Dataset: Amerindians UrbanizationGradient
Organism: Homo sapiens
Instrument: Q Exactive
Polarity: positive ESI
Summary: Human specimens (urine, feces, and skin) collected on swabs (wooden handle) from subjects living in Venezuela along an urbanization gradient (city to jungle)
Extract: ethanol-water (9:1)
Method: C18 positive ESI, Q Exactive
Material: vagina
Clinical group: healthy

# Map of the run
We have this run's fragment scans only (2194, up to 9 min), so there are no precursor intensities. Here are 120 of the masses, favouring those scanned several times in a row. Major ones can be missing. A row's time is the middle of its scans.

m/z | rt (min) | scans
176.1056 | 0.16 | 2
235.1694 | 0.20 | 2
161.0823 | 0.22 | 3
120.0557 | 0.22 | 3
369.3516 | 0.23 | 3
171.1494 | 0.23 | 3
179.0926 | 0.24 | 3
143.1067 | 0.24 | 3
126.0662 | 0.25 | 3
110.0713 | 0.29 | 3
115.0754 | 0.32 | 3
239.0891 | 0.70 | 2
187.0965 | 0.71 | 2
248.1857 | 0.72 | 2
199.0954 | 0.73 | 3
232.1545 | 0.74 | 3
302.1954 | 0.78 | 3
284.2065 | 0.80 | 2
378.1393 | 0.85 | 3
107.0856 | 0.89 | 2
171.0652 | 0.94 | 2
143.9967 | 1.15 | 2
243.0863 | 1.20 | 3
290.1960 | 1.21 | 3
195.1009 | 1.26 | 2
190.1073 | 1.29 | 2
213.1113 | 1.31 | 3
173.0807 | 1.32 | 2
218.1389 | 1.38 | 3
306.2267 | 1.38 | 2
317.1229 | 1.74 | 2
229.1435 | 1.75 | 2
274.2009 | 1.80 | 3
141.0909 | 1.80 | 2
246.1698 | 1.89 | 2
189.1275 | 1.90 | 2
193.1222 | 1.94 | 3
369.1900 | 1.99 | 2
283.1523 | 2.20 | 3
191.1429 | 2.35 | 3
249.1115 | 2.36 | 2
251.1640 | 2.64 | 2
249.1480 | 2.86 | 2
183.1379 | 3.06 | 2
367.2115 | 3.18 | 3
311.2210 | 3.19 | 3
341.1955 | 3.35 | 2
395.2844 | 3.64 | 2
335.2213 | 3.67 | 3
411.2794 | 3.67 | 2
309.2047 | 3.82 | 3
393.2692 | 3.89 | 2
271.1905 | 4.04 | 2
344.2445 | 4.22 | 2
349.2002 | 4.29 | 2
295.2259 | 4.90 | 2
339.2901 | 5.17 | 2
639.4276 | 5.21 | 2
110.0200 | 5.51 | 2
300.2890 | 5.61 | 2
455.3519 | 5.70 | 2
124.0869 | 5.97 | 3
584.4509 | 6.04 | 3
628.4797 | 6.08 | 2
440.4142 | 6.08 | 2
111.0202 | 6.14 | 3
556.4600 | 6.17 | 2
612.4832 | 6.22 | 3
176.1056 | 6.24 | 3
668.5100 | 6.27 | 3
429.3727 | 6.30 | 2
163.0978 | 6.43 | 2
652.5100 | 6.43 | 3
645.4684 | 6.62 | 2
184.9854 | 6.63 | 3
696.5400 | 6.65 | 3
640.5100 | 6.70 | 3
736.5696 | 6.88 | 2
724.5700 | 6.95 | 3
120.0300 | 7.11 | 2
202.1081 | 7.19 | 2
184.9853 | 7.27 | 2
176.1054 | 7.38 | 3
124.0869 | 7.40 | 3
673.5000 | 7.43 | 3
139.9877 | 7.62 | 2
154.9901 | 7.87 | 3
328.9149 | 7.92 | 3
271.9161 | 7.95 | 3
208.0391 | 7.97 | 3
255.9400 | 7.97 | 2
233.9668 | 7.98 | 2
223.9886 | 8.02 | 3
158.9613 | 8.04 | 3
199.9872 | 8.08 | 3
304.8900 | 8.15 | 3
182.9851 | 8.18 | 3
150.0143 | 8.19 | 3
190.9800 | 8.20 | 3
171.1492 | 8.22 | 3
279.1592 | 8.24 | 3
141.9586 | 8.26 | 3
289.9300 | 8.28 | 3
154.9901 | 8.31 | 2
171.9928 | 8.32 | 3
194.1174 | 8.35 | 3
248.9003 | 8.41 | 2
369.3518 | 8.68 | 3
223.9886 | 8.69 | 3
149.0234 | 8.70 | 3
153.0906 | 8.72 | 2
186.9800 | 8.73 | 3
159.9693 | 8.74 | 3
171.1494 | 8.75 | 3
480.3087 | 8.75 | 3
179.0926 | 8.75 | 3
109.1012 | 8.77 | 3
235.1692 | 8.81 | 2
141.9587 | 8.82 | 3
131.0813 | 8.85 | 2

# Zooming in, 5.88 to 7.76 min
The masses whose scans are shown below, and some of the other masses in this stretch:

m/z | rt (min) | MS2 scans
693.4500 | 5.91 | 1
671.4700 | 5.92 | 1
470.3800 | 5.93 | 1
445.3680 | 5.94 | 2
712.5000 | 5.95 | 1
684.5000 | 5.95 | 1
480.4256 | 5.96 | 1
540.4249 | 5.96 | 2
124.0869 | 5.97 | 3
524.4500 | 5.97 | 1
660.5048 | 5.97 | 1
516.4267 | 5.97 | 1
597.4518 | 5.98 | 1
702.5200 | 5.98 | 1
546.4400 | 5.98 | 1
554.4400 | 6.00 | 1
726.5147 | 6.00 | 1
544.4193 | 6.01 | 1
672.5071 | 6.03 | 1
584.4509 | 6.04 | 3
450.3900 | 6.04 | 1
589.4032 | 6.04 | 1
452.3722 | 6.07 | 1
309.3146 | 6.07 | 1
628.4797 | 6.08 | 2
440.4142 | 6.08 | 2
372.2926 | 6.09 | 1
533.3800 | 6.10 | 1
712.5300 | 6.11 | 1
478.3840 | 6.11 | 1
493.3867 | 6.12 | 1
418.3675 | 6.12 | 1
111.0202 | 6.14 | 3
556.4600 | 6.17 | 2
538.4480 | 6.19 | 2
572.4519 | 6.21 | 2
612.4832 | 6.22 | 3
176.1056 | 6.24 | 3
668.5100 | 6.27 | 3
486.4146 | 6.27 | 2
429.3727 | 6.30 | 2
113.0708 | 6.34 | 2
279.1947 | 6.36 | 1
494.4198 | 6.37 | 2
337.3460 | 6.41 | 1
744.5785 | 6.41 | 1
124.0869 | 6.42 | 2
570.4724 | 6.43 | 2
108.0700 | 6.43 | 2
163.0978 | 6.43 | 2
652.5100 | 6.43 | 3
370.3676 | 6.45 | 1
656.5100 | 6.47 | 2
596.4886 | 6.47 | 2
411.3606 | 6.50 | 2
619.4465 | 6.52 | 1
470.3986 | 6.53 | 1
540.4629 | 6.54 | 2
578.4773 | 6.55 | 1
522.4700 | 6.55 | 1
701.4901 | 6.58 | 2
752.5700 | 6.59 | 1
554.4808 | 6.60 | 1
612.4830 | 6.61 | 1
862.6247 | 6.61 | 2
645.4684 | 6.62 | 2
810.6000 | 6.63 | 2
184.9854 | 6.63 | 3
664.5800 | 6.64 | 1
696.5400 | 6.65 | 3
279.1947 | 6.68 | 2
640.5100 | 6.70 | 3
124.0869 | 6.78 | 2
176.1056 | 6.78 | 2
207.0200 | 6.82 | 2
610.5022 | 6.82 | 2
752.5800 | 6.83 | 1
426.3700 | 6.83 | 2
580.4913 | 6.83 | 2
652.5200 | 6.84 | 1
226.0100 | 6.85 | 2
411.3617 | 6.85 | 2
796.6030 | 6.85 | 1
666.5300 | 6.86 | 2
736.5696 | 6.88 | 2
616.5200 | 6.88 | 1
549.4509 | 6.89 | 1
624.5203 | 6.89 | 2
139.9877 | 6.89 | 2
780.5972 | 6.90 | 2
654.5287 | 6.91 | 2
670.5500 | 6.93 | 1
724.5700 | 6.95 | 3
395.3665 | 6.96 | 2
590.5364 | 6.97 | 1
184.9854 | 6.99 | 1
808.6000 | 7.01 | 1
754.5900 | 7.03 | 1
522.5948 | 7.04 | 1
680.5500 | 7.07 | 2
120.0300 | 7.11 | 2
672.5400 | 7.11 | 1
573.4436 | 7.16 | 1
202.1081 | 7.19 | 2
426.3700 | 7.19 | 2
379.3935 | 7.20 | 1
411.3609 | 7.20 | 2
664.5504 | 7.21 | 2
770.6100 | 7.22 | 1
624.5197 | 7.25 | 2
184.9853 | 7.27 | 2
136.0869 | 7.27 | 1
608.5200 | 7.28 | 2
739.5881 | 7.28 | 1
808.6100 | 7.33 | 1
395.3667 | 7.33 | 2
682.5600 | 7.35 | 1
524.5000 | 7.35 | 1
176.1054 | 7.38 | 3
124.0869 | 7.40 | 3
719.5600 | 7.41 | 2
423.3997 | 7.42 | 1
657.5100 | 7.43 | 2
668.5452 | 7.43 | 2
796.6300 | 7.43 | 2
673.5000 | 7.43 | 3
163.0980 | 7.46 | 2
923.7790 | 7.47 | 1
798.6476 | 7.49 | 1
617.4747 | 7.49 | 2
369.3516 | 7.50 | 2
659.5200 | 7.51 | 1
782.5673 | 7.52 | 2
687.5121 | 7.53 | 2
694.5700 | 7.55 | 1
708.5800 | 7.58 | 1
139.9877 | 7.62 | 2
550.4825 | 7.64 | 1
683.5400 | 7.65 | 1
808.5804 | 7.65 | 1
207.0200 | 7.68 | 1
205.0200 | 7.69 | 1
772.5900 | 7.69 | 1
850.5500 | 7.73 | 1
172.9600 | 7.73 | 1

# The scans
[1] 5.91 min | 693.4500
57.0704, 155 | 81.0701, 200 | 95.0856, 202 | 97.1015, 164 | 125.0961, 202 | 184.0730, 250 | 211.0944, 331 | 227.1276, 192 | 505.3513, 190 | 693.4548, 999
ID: Fragments with one fitting formula: 97.1015 C7H13+, 95.0856 C7H11+, 81.0701 C6H9+, 57.0704 C4H9+.

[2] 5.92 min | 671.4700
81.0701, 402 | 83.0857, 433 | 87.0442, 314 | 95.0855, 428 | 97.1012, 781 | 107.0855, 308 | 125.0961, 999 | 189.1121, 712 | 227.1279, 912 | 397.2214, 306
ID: Tentative composition C37H67O10+.
Annotated peaks: 397.2214: C21H33O7+ | 227.1279: C12H19O4+ | 189.1121: C9H17O4+ | 107.0855: C8H11+ | 97.1012: C7H13+ | 95.0855: C7H11+ | 87.0442: C4H7O2+ | 83.0857: C6H11+ | 81.0701: C6H9+

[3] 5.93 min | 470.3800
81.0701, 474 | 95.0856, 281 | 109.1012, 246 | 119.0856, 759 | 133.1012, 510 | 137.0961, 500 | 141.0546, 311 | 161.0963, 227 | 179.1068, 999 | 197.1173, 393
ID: Fragments with one fitting formula: 119.0856 C9H11+, 109.1012 C8H13+, 95.0856 C7H11+, 81.0701 C6H9+.

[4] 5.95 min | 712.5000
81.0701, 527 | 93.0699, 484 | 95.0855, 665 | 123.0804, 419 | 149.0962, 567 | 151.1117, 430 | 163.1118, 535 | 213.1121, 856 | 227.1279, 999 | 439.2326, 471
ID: C39H70NO10+; most likely C39H66O10 as [M+NH4]+. No structure assigned.
Annotated peaks: 439.2326: C23H35O8+ | 227.1279: C12H19O4+ | 213.1121: C11H17O4+ | 163.1118: C11H15O+ | 151.1117: C10H15O+ | 95.0855: C7H11+ | 93.0699: C7H9+ | 81.0701: C6H9+

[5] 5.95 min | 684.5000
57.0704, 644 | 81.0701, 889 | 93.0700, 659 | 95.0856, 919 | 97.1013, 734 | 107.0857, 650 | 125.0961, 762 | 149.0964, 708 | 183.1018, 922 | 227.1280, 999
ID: Ranked ion formulas (unconfirmed): C45H66NO4+ 0.17. Fragments with one fitting formula: 107.0857 C8H11+, 97.1013 C7H13+, 95.0856 C7H11+, 93.0700 C7H9+, 81.0701 C6H9+, 57.0704 C4H9+.

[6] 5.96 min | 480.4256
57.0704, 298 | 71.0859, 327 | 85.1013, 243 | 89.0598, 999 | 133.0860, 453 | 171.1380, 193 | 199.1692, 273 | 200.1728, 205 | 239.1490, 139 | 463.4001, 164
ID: [M+NH4]+ of C26H54O6; a weak lead is CCCCCCCCCCCCCOCC(C)OCC(C)OCC(C)OCCOCCO or something close to it. Likely class: Organooxygen compounds. This scan alone may not settle the call.
Candidates for C26H54O6 [M+NH4]+, with the chance of each: CCCCCCCCCCCCCOCC(C)OCC(C)OCC(C)OCCOCCO (28%) | CCCCCCCCCCCCCCOCC(C)OCC(C)OCCOCCOCCO (4%) | none of these (68%)
Annotated peaks: 463.4001: C26H55O6+ (loss of NH3) | 239.1490: C10H23O6+ | 199.1692: C12H23O2+ | 171.1380: C10H19O2+ | 85.1013: C6H13+ | 71.0859: C5H11+ | 57.0704: C4H9+

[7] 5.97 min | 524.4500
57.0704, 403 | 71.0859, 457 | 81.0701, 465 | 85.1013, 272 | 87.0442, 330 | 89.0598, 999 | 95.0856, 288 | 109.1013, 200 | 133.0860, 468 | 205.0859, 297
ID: C28H62NO7+; most likely C28H58O7 as [M+NH4]+. No structure assigned. Likely class: Organooxygen compounds. This scan alone may not settle the call.
Candidates for C28H58O7 [M+NH4]+, with the chance of each: CCCCCCCCCCCCCCCCOCCOCCOCCOCCOCCOCCO (39%) | none of these (61%)
Annotated peaks: 109.1013: C8H13+ | 95.0856: C7H11+ | 87.0442: C4H7O2+ | 85.1013: C6H13+ | 81.0701: C6H9+ | 71.0859: C5H11+ | 57.0704: C4H9+

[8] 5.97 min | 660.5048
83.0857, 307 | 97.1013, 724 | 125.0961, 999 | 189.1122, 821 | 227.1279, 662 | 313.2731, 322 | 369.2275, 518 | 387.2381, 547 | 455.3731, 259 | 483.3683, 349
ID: Tentative composition C36H70NO9+.
Annotated peaks: 483.3683: C28H51O6+ (loss of C8H19NO3) | 455.3731: C27H51O5+ | 387.2381: C20H35O7+ | 313.2731: C19H37O3+ | 227.1279: C12H19O4+ | 189.1122: C9H17O4+ | 97.1013: C7H13+ | 83.0857: C6H11+

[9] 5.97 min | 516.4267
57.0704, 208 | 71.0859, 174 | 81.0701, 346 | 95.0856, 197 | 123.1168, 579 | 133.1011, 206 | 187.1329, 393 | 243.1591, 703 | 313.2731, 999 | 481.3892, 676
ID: Tentative composition C29H58NO6+.
Annotated peaks: 481.3892: C29H53O5+ (loss of H2O + NH3) | 313.2731: C19H37O3+ | 243.1591: C13H23O4+ | 187.1329: C10H19O3+ | 123.1168: C9H15+ | 95.0856: C7H11+ | 81.0701: C6H9+ | 71.0859: C5H11+ | 57.0704: C4H9+

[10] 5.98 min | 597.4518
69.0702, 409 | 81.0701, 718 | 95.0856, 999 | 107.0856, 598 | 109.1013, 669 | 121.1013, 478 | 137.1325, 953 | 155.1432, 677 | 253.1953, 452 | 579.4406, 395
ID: Tentative composition C38H61O5+. Another ion of the same compound would help confirm this.
Annotated peaks: 579.4406: C38H59O4+ (loss of H2O) | 253.1953: C19H25+ | 155.1432: C10H19O+ | 137.1325: C10H17+ | 109.1013: C8H13+ | 107.0856: C8H11+ | 95.0856: C7H11+ | 81.0701: C6H9+ | 69.0702: C5H9+

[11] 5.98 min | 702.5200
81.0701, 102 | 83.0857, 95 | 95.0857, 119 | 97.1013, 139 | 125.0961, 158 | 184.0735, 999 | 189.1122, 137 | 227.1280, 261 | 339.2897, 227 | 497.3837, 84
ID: Fragments with one fitting formula: 97.1013 C7H13+, 95.0857 C7H11+, 83.0857 C6H11+, 81.0701 C6H9+.

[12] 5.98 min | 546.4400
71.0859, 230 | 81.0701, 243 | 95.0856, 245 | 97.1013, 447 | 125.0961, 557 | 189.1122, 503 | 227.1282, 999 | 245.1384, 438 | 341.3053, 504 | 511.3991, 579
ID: C30H60NO7+; most likely C30H56O7 as [M+NH4]+. No structure assigned. Likely class: Glycerolipids.
Annotated peaks: 511.3991: C30H55O6+ (loss of H2O + NH3) | 341.3053: C21H41O3+ | 245.1384: C12H21O5+ | 227.1282: C12H19O4+ | 189.1122: C9H17O4+ | 97.1013: C7H13+ | 95.0856: C7H11+ | 81.0701: C6H9+ | 71.0859: C5H11+

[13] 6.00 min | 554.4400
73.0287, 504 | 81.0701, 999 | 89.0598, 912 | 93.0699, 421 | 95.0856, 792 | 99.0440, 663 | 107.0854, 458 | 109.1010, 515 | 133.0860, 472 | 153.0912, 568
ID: Tentative composition C32H60NO6+. Another ion of the same compound would help confirm this.
Annotated peaks: 153.0912: C9H13O2+ | 109.1010: C8H13+ | 107.0854: C8H11+ | 99.0440: C5H7O2+ | 95.0856: C7H11+ | 93.0699: C7H9+ | 81.0701: C6H9+ | 73.0287: C3H5O2+

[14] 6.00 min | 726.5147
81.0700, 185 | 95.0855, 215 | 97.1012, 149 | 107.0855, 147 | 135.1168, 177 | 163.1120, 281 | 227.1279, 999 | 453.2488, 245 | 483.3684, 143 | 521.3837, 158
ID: C40H72NO10+; most likely C40H68O10 as [M+NH4]+. No structure assigned.
Annotated peaks: 521.3837: C31H53O6+ | 483.3684: C28H51O6+ | 453.2488: C24H37O8+ | 227.1279: C12H19O4+ | 163.1120: C11H15O+ | 107.0855: C8H11+ | 97.1012: C7H13+ | 95.0855: C7H11+ | 81.0700: C6H9+

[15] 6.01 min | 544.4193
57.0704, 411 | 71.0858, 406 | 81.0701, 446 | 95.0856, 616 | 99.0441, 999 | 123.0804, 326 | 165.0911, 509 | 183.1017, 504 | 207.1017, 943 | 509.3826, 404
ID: C30H58NO7+; most likely C30H54O7 as [M+NH4]+. No structure assigned.
Annotated peaks: 509.3826: C30H53O6+ (loss of H2O + NH3) | 207.1017: C12H15O3+ | 183.1017: C10H15O3+ | 165.0911: C10H13O2+ | 99.0441: C5H7O2+ | 95.0856: C7H11+ | 81.0701: C6H9+ | 71.0858: C5H11+ | 57.0704: C4H9+

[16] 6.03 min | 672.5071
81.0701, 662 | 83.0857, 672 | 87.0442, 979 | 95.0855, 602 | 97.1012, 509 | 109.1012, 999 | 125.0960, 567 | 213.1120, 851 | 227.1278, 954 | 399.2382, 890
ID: Tentative composition C37H70NO9+.
Annotated peaks: 399.2382: C21H35O7+ | 227.1278: C12H19O4+ | 213.1120: C11H17O4+ | 109.1012: C8H13+ | 97.1012: C7H13+ | 95.0855: C7H11+ | 87.0442: C4H7O2+ | 83.0857: C6H11+ | 81.0701: C6H9+

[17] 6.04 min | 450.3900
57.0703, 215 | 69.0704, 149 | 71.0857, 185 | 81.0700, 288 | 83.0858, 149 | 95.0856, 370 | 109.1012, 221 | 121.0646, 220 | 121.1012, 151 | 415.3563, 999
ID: Fragments with one fitting formula: 109.1012 C8H13+, 95.0856 C7H11+, 83.0858 C6H11+, 81.0700 C6H9+, 71.0857 C5H11+, 69.0704 C5H9+, 57.0703 C4H9+.

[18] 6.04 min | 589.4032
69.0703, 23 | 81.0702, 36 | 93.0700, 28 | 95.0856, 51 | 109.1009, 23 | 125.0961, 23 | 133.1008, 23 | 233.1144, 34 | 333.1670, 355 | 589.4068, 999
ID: Fragments with one fitting formula: 109.1009 C8H13+, 95.0856 C7H11+, 93.0700 C7H9+, 81.0702 C6H9+, 69.0703 C5H9+.

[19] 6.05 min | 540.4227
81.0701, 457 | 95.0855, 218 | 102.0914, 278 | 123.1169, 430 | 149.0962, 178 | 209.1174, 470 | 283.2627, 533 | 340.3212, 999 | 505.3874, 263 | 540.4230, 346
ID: C31H58NO6+; most likely C31H57NO6 as [M+H]+. No structure assigned. This scan alone may not settle the call.
Candidates for C31H57NO6 [M+H]+, with the chance of each: CCCCCCCCCCCCCCCC(=O)OCCN1C(C)(C)CC(OC(=O)CCC(=O)O)CC1(C)C (in silico) (16%) | none of these (84%)
Annotated peaks: 540.4230: C31H58NO6+ (precursor) | 505.3874: C31H53O5+ (loss of H2O + NH3) | 340.3212: C21H42NO2+ | 283.2627: C18H35O2+ | 209.1174: C12H17O3+ | 123.1169: C9H15+ | 102.0914: C5H12NO+ | 95.0855: C7H11+ | 81.0701: C6H9+

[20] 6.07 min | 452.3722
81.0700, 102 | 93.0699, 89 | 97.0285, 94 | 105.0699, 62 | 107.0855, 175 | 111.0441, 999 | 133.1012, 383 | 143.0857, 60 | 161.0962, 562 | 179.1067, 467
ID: Tentative composition C27H50NO4+.
Annotated peaks: 179.1067: C11H15O2+ | 161.0962: C11H13O+ | 143.0857: C11H11+ | 111.0441: C6H7O2+ | 107.0855: C8H11+ | 105.0699: C8H9+ | 97.0285: C5H5O2+ | 93.0699: C7H9+ | 81.0700: C6H9+

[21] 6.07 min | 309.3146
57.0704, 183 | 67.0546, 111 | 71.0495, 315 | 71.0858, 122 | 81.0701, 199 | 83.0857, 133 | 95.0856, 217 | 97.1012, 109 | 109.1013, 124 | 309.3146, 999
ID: The ion is C21H41O+.
Annotated peaks: 309.3146: C21H41O+ (precursor) | 109.1013: C8H13+ | 97.1012: C7H13+ | 95.0856: C7H11+ | 83.0857: C6H11+ | 81.0701: C6H9+ | 71.0858: C5H11+ | 71.0495: C4H7O+ | 67.0546: C5H7+ | 57.0704: C4H9+

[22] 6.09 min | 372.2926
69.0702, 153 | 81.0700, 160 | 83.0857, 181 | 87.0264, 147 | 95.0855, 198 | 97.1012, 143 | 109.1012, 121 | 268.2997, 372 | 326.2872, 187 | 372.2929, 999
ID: C21H42NO2S+; most likely C21H41NO2S as [M+H]+. No structure assigned. Likely class: Carboxylic acids and derivatives.
Candidates for C21H41NO2S [M+H]+, with the chance of each: CCCCCCCCCCCCCCCCCC1NC(C(=O)O)CS1 (in silico) (20%) | none of these (80%)
Annotated peaks: 372.2929: C21H42NO2S+ (precursor) | 326.2872: C20H40NS+ (loss of CH2O2) | 268.2997: C18H38N+ (loss of C3H4O2S) | 109.1012: C8H13+ | 97.1012: C7H13+ | 95.0855: C7H11+ | 87.0264: C4H7S+ | 83.0857: C6H11+ | 81.0700: C6H9+ | 69.0702: C5H9+

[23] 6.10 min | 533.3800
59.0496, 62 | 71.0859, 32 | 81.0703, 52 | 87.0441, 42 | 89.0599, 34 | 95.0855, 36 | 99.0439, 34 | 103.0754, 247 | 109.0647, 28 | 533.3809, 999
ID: C30H54NaO6+; most likely C30H54O6 as [M+Na]+. No structure assigned. Another ion of the same compound would help confirm this.
Annotated peaks: 533.3809: C30H54NaO6+ (precursor) | 109.0647: C7H9O+ | 103.0754: C5H11O2+ | 99.0439: C5H7O2+ | 95.0855: C7H11+ | 87.0441: C4H7O2+ | 81.0703: C6H9+ | 71.0859: C5H11+ | 59.0496: C3H7O+

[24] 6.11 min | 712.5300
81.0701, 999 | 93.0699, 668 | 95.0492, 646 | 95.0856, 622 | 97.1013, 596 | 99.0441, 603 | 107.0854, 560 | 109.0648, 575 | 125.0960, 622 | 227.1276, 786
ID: Ranked ion formulas (unconfirmed): C47H70NO4+ 0.38; C40H75NO7P+ 0.13. Fragments with one fitting formula: 107.0854 C8H11+, 97.1013 C7H13+, 95.0856 C7H11+, 93.0699 C7H9+, 81.0701 C6H9+.

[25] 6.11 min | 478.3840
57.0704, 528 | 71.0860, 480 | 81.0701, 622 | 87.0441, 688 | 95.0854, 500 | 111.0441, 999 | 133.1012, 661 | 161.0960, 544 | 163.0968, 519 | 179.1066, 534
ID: Fragments with one fitting formula: 95.0854 C7H11+, 87.0441 C4H7O2+, 81.0701 C6H9+, 71.0860 C5H11+, 57.0704 C4H9+.

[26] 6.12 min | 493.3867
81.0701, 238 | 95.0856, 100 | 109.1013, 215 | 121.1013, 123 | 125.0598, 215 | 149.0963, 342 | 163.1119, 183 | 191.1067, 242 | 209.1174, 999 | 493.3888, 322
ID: Tentative composition C30H53O5+. Another ion of the same compound would help confirm this.
Annotated peaks: 493.3888: C30H53O5+ (precursor) | 209.1174: C12H17O3+ | 191.1067: C12H15O2+ | 163.1119: C11H15O+ | 125.0598: C7H9O2+ | 109.1013: C8H13+ | 95.0856: C7H11+ | 81.0701: C6H9+

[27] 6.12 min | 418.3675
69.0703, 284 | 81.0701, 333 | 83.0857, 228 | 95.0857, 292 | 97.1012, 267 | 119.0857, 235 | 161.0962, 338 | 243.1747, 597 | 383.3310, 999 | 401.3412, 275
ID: C27H48NO2+; most likely C27H44O2 as [M+NH4]+. No structure assigned.
Candidates for C27H44O2 [M+NH4]+, with the chance of each: 7-Oxocholesterol, CC(C)CCCC(C)C1CCC2C3C(=O)C=C4CC(O)CCC4(C)C3CCC12C (7%) | CCC(CCC(C)C1CCC2C1CCC1C3CCC(=O)C=C3C(O)CC12)C(C)C (7%) | CC(C)CCCC(C)C1CCC2C3CCC45OC4C(=O)CCC5(C)C3CCC12C (6%) | 5alpha-Cholestane-3,6-dione, CC(C)CCCC(C)C1CCC2C3CC(=O)C4CC(=O)CCC4(C)C3CCC12C (4%) | alfacalcidol, C=C1C(=CC=C2CCCC3(C)C2CCC3C(C)CCCC(C)C)CC(O)CC1O (3%) | none of these (73%)
Annotated peaks: 401.3412: C27H45O2+ (loss of NH3) | 383.3310: C27H43O+ (loss of H2O + NH3) | 161.0962: C11H13O+ | 119.0857: C9H11+ | 97.1012: C7H13+ | 95.0857: C7H11+ | 83.0857: C6H11+ | 81.0701: C6H9+ | 69.0703: C5H9+

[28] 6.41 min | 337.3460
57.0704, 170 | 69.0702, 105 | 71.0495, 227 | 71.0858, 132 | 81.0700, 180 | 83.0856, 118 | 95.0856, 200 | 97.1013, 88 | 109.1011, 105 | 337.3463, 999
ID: The ion is C23H45O+.
Candidates for C23H46O2 [M+H-H2O]+, with the chance of each: 6-Hydroxy-4-tricosanone, CCCCCCCCCCCCCCCCCC(O)CC(=O)CCC (11%) | CCCCCCCCCCCCCCCCCCCC(=O)CCCO (in silico) (4%) | none of these (85%)
Annotated peaks: 337.3463: C23H45O+ (precursor) | 109.1011: C8H13+ | 97.1013: C7H13+ | 95.0856: C7H11+ | 83.0856: C6H11+ | 81.0700: C6H9+ | 71.0858: C5H11+ | 71.0495: C4H7O+ | 69.0702: C5H9+ | 57.0704: C4H9+

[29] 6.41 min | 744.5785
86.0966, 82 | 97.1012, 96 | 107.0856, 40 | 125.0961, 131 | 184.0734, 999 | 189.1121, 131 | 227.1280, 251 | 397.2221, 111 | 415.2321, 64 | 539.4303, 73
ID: Fragments with one fitting formula: 97.1012 C7H13+, 86.0966 C5H12N+.

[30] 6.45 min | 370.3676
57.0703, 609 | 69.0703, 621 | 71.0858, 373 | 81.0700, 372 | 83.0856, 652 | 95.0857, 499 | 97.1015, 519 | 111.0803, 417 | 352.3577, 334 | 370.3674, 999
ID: The ion is C23H48NO2+. Likely class: Fatty Acyls.
Annotated peaks: 370.3674: C23H48NO2+ (precursor) | 352.3577: C23H46NO+ (loss of H2O) | 111.0803: C7H11O+ | 97.1015: C7H13+ | 95.0857: C7H11+ | 83.0856: C6H11+ | 81.0700: C6H9+ | 71.0858: C5H11+ | 69.0703: C5H9+ | 57.0703: C4H9+

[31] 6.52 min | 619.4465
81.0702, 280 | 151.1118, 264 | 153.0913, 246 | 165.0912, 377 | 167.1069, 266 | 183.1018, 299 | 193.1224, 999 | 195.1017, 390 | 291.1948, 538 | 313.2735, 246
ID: Ranked ion formulas (unconfirmed): C39H59N2O4+ 0.16. Fragments with one fitting formula: 81.0702 C6H9+.

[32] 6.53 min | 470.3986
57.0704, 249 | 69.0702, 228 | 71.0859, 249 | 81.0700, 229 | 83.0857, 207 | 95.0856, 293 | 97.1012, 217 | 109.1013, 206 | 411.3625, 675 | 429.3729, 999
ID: The ion is C31H52NO2+. Another ion of the same compound would help confirm this.
Annotated peaks: 429.3729: C29H49O2+ (loss of C2H3N) | 411.3625: C29H47O+ (loss of C2H5NO) | 109.1013: C8H13+ | 97.1012: C7H13+ | 95.0856: C7H11+ | 83.0857: C6H11+ | 81.0700: C6H9+ | 71.0859: C5H11+ | 69.0702: C5H9+ | 57.0704: C4H9+

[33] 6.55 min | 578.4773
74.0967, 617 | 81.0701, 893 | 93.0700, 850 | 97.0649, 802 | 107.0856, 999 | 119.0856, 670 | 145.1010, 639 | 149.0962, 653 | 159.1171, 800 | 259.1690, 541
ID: The ion is C35H64NO5+. Another ion of the same compound would help confirm this.
Annotated peaks: 259.1690: C17H23O2+ | 159.1171: C12H15+ | 145.1010: C11H13+ | 119.0856: C9H11+ | 107.0856: C8H11+ | 97.0649: C6H9O+ | 93.0700: C7H9+ | 81.0701: C6H9+ | 74.0967: C4H12N+

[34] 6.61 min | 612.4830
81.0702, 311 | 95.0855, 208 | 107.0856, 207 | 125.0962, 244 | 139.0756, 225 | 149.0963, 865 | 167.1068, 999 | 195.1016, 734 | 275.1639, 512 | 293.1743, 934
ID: Best formula C35H62O7 as [M+NH4]+; not identified further.
Annotated peaks: 293.1743: C17H25O4+ | 275.1639: C17H23O3+ | 195.1016: C11H15O3+ | 167.1068: C10H15O2+ | 139.0756: C8H11O2+ | 107.0856: C8H11+ | 95.0855: C7H11+ | 81.0702: C6H9+

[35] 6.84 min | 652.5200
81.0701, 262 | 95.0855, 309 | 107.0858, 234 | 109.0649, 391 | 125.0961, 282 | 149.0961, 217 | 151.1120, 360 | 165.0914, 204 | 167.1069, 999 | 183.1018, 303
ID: Fragments with one fitting formula: 151.1120 C10H15O+, 107.0858 C8H11+, 95.0855 C7H11+, 81.0701 C6H9+.

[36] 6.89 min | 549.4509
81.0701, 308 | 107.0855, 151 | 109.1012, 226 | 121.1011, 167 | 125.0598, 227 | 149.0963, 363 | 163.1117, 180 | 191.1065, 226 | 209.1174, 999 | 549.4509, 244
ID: Formula only (level 4): ion C34H61O5+; adduct uncertain.
Annotated peaks: 549.4509: C34H61O5+ (precursor) | 209.1174: C12H17O3+ | 191.1065: C12H15O2+ | 163.1117: C11H15O+ | 125.0598: C7H9O2+ | 109.1012: C8H13+ | 107.0855: C8H11+ | 81.0701: C6H9+

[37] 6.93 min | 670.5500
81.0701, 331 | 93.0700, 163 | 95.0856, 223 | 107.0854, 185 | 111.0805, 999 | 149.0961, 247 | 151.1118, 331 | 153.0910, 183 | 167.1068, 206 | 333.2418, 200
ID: Fragments with one fitting formula: 107.0854 C8H11+, 95.0856 C7H11+, 93.0700 C7H9+, 81.0701 C6H9+.

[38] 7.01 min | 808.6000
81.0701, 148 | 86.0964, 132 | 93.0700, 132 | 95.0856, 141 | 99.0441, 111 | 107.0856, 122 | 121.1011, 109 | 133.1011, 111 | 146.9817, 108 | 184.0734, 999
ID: Fragments with one fitting formula: 107.0856 C8H11+, 95.0856 C7H11+, 93.0700 C7H9+, 86.0964 C5H12N+, 81.0701 C6H9+.

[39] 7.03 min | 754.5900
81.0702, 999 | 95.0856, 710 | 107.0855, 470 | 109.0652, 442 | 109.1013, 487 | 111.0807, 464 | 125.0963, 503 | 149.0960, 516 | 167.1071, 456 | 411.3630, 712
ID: Ranked ion formulas (unconfirmed): C47H81NO4P+ 0.12. Fragments with one fitting formula: 111.0807 C7H11O+, 109.1013 C8H13+, 109.0652 C7H9O+, 107.0855 C8H11+, 95.0856 C7H11+, 81.0702 C6H9+.

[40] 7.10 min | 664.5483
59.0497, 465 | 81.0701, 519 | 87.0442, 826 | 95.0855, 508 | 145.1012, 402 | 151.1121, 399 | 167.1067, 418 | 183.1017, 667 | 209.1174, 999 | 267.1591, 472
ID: Tentative composition C40H74NO6+.
Annotated peaks: 267.1591: C15H23O4+ | 209.1174: C12H17O3+ | 183.1017: C10H15O3+ | 167.1067: C10H15O2+ | 151.1121: C10H15O+ | 145.1012: C11H13+ | 95.0855: C7H11+ | 87.0442: C4H7O2+ | 81.0701: C6H9+ | 59.0497: C3H7O+

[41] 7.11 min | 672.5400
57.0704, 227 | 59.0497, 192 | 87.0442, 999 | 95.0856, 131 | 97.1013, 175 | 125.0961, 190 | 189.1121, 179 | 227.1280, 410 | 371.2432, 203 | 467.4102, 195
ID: Ranked ion formulas (unconfirmed): C38H74NO8+ 0.86. If right, neutral C38H73NO8, [M+H]+. Assuming C38H74NO8+: assigned product ions: 467.4102 C29H55O4+, 371.2432 C20H35O6+, 227.1280 C12H19O4+, 189.1121 C9H17O4+, 97.1013 C7H13+, 95.0856 C7H11+, 87.0442 C4H7O2+, 59.0497 C3H7O+, 57.0704 C4H9+.

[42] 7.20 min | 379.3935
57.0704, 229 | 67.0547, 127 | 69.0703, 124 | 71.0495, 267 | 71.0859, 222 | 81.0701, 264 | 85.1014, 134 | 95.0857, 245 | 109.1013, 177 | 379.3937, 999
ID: The ion is C26H51O+.
Candidates for C26H50O [M+H]+, with the chance of each: hexacos-3-en-2-one, CCCCCCCCCCCCCCCCCCCCCCC=CC(C)=O (42%) | none of these (58%)
Annotated peaks: 379.3937: C26H51O+ (precursor) | 109.1013: C8H13+ | 95.0857: C7H11+ | 85.1014: C6H13+ | 81.0701: C6H9+ | 71.0859: C5H11+ | 71.0495: C4H7O+ | 69.0703: C5H9+ | 67.0547: C5H7+ | 57.0704: C4H9+

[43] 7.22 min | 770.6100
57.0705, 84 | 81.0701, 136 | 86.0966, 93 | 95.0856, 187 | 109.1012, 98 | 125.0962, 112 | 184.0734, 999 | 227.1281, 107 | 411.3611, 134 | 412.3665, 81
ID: [M+H]+ of PC O-36:3, C44H84NO7P (rule-based lipid annotation). Only the total of carbons and double bonds is known.
Annotated peaks: 411.3611: C29H47O+ | 227.1281: C12H19O4+ | 184.0734: C5H15NO4P+ | 109.1012: C8H13+ | 95.0856: C7H11+ | 86.0966: C5H12N+ | 81.0701: C6H9+ | 57.0705: C4H9+

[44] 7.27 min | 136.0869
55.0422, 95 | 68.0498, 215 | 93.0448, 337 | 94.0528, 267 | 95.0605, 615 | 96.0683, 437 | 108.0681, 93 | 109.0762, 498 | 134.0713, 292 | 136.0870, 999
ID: The ion is C7H10N3+.
Annotated peaks: 136.0870: C7H10N3+ (precursor) | 109.0762: C6H9N2+ (loss of HCN) | 108.0681: C6H8N2+• | 95.0605: C5H7N2+ (loss of C2H3N) | 94.0528: C5H6N2+• | 93.0448: C5H5N2+ (loss of C2H5N) | 68.0498: C4H6N+ (loss of C3H4N2)

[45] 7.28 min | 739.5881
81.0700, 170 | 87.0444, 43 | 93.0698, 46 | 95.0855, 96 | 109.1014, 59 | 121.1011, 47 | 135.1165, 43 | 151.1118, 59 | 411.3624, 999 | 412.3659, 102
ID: Ranked ion formulas (unconfirmed): C47H79O6+ 0.72. If right, neutral C47H78O6, [M+H]+. Assuming C47H79O6+: fragments: 411.3624 C29H47O+, 151.1118 C10H15O+, 109.1014 C8H13+, 95.0855 C7H11+, 93.0698 C7H9+, 87.0444 C4H7O2+, 81.0700 C6H9+.

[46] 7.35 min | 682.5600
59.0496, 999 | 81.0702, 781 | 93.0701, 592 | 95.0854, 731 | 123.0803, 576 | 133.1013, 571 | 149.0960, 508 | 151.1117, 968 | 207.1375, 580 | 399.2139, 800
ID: Fragments with one fitting formula: 95.0854 C7H11+, 93.0701 C7H9+, 81.0702 C6H9+, 59.0496 C3H7O+.

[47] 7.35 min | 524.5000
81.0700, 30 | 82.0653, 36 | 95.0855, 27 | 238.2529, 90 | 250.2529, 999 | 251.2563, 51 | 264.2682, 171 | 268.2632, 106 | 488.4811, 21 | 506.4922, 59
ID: C33H66NO3+; most likely C33H65NO3 as [M+H]+. No structure assigned. Likely class: Sphingolipids.
Annotated peaks: 506.4922: C33H64NO2+ (loss of H2O) | 268.2632: C17H34NO+ | 264.2682: C18H34N+ | 250.2529: C17H32N+ | 238.2529: C16H32N+

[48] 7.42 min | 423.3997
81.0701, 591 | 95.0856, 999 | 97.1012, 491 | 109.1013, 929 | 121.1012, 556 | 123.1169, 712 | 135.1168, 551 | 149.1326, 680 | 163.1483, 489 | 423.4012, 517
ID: The ion is C31H51+.
Annotated peaks: 423.4012: C31H51+ (precursor) | 163.1483: C12H19+ | 149.1326: C11H17+ | 123.1169: C9H15+ | 109.1013: C8H13+ | 97.1012: C7H13+ | 95.0856: C7H11+ | 81.0701: C6H9+

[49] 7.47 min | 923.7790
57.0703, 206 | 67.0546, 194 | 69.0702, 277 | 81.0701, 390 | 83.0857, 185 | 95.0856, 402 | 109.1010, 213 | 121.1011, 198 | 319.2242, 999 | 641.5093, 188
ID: Fragments with one fitting formula: 109.1010 C8H13+, 95.0856 C7H11+, 83.0857 C6H11+, 81.0701 C6H9+, 69.0702 C5H9+, 67.0546 C5H7+, 57.0703 C4H9+.

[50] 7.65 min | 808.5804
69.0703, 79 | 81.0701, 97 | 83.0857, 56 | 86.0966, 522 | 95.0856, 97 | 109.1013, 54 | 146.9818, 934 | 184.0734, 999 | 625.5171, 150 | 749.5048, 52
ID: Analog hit: PC 34:1 | [M+Na]+ | delta +26.0157 | +C2H2. Ion C44H84NNaO8P+, neutral C44H84NO8P. The formula is firmer than the structure.
Annotated peaks: 146.9818: C2H5NaO4P+ | 109.1013: C8H13+ | 95.0856: C7H11+ | 86.0966: C5H12N+ | 83.0857: C6H11+ | 81.0701: C6H9+

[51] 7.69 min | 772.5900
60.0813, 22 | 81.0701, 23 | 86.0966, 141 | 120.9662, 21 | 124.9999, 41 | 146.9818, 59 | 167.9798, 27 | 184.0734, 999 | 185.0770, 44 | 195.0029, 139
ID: C43H83NO8P+; most likely C43H82NO8P as [M+H]+. No structure assigned. Likely class: Glycerophospholipids.
Annotated peaks: 184.0734: C5H15NO4P+ | 124.9999: C2H6O4P+ | 86.0966: C5H12N+

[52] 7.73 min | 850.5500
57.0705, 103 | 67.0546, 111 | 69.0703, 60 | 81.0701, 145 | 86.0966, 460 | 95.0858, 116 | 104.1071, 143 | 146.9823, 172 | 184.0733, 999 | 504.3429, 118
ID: Fragments with one fitting formula: 104.1071 C5H14NO+, 95.0858 C7H11+, 86.0966 C5H12N+, 81.0701 C6H9+, 69.0703 C5H9+, 67.0546 C5H7+, 57.0705 C4H9+.

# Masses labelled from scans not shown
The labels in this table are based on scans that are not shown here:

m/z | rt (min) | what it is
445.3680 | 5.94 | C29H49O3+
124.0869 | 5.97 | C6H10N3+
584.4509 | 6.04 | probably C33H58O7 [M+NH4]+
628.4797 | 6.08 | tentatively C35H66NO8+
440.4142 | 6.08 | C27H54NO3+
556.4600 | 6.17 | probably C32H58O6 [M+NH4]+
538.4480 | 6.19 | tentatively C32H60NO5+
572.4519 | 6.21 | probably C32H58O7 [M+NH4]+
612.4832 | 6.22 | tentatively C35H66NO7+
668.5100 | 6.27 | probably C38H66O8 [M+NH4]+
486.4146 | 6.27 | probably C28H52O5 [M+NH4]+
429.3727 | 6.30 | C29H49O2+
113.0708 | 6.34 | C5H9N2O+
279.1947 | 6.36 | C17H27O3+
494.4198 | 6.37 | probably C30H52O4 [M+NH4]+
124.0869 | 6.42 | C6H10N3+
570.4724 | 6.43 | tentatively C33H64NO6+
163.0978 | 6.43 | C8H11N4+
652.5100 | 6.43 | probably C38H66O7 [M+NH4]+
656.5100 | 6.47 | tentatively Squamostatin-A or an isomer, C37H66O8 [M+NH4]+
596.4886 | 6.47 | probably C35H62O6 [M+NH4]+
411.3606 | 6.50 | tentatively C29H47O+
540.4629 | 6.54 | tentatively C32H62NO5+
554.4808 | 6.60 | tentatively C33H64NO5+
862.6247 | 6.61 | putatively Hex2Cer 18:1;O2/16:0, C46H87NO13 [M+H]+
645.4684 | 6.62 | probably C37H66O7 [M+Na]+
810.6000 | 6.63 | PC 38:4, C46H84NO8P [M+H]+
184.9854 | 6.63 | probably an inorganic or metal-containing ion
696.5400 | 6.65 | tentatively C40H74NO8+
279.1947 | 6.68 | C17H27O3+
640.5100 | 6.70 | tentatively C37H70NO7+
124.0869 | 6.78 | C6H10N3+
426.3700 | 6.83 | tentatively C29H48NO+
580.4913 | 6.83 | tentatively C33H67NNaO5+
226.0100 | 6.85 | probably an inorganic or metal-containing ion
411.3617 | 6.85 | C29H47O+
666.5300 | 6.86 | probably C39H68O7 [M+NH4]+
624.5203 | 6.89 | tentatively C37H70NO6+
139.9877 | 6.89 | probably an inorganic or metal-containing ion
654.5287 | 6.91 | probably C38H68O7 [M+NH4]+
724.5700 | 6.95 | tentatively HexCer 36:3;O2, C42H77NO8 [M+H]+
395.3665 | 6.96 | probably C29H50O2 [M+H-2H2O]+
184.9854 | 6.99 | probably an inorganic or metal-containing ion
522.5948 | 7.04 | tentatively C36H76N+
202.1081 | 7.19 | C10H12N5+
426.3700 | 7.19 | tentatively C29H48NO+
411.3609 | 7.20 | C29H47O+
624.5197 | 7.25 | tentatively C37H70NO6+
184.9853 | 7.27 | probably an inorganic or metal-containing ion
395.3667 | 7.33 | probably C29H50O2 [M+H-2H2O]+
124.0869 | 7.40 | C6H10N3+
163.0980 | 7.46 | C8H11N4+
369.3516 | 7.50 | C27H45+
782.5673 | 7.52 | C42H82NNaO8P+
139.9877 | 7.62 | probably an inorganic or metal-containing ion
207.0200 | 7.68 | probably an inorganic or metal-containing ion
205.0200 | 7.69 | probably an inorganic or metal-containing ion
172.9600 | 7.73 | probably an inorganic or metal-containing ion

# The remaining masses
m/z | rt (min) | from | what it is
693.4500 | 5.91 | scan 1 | unlabelled
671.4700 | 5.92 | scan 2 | tentatively C37H67O10+
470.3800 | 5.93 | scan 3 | unlabelled
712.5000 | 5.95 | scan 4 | probably C39H66O10 [M+NH4]+
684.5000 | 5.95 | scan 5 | unlabelled
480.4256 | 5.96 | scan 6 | tentatively CCCCCCCCCCCCCOCC(C)OCC(C)OCC(C)OCCOCCO or an isomer, C26H54O6 [M+NH4]+, usually a lab contaminant
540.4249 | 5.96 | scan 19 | probably C31H57NO6 [M+H]+
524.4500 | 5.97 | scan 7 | probably C28H58O7 [M+NH4]+
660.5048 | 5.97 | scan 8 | tentatively C36H70NO9+
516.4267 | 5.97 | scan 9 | tentatively C29H58NO6+
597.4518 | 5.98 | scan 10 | tentatively C38H61O5+
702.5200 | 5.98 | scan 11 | unlabelled
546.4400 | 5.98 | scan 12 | probably C30H56O7 [M+NH4]+
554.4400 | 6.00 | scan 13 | tentatively C32H60NO6+
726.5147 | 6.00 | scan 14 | probably C40H68O10 [M+NH4]+
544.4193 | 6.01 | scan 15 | probably C30H54O7 [M+NH4]+
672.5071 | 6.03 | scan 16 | tentatively C37H70NO9+
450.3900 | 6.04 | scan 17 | unlabelled
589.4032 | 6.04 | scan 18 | unlabelled
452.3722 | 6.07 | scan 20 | tentatively C27H50NO4+
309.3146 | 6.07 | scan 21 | C21H41O+
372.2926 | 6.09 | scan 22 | probably C21H41NO2S [M+H]+
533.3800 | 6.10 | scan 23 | probably C30H54O6 [M+Na]+
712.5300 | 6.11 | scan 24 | unlabelled
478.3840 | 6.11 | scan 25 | unlabelled
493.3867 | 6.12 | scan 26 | tentatively C30H53O5+
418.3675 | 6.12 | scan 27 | probably C27H44O2 [M+NH4]+
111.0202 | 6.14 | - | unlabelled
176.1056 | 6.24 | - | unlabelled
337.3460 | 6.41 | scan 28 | C23H45O+
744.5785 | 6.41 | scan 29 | unlabelled
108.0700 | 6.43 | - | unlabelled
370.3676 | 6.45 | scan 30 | C23H48NO2+
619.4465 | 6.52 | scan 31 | unlabelled
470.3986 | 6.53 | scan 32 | probably C31H52NO2+
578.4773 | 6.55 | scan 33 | probably C35H64NO5+
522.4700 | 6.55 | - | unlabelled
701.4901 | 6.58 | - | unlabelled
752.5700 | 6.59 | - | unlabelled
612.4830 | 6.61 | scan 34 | probably C35H62O7 [M+NH4]+
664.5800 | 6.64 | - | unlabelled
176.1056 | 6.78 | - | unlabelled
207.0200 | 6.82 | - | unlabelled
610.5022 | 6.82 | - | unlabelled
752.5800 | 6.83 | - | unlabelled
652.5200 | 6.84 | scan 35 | unlabelled
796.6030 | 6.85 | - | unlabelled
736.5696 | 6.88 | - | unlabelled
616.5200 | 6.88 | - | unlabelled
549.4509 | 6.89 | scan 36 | C34H61O5+
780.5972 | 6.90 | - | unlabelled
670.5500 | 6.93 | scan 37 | unlabelled
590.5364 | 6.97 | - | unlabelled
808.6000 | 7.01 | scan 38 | unlabelled
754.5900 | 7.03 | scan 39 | unlabelled
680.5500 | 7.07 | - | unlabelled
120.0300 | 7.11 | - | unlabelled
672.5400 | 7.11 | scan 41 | unlabelled
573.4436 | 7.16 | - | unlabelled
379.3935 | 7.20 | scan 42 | C26H51O+
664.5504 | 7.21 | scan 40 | tentatively C40H74NO6+
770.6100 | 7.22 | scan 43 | PC O-36:3, C44H84NO7P [M+H]+
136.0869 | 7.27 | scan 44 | C7H10N3+
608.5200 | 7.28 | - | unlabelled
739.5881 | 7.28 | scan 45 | unlabelled
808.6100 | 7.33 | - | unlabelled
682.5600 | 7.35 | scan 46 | unlabelled
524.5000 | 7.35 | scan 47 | probably C33H65NO3 [M+H]+
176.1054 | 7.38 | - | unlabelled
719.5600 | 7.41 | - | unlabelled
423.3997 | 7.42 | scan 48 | C31H51+
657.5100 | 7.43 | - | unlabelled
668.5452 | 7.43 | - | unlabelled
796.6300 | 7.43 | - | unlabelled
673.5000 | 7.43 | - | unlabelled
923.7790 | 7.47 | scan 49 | unlabelled
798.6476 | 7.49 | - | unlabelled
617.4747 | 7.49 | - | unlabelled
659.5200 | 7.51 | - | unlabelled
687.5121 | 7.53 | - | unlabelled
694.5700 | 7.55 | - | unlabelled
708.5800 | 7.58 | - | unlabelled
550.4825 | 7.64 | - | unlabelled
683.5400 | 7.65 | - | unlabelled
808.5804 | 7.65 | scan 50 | probably C44H84NO8P [M+Na]+
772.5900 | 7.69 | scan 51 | probably C43H82NO8P [M+H]+
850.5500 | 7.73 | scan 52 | unlabelled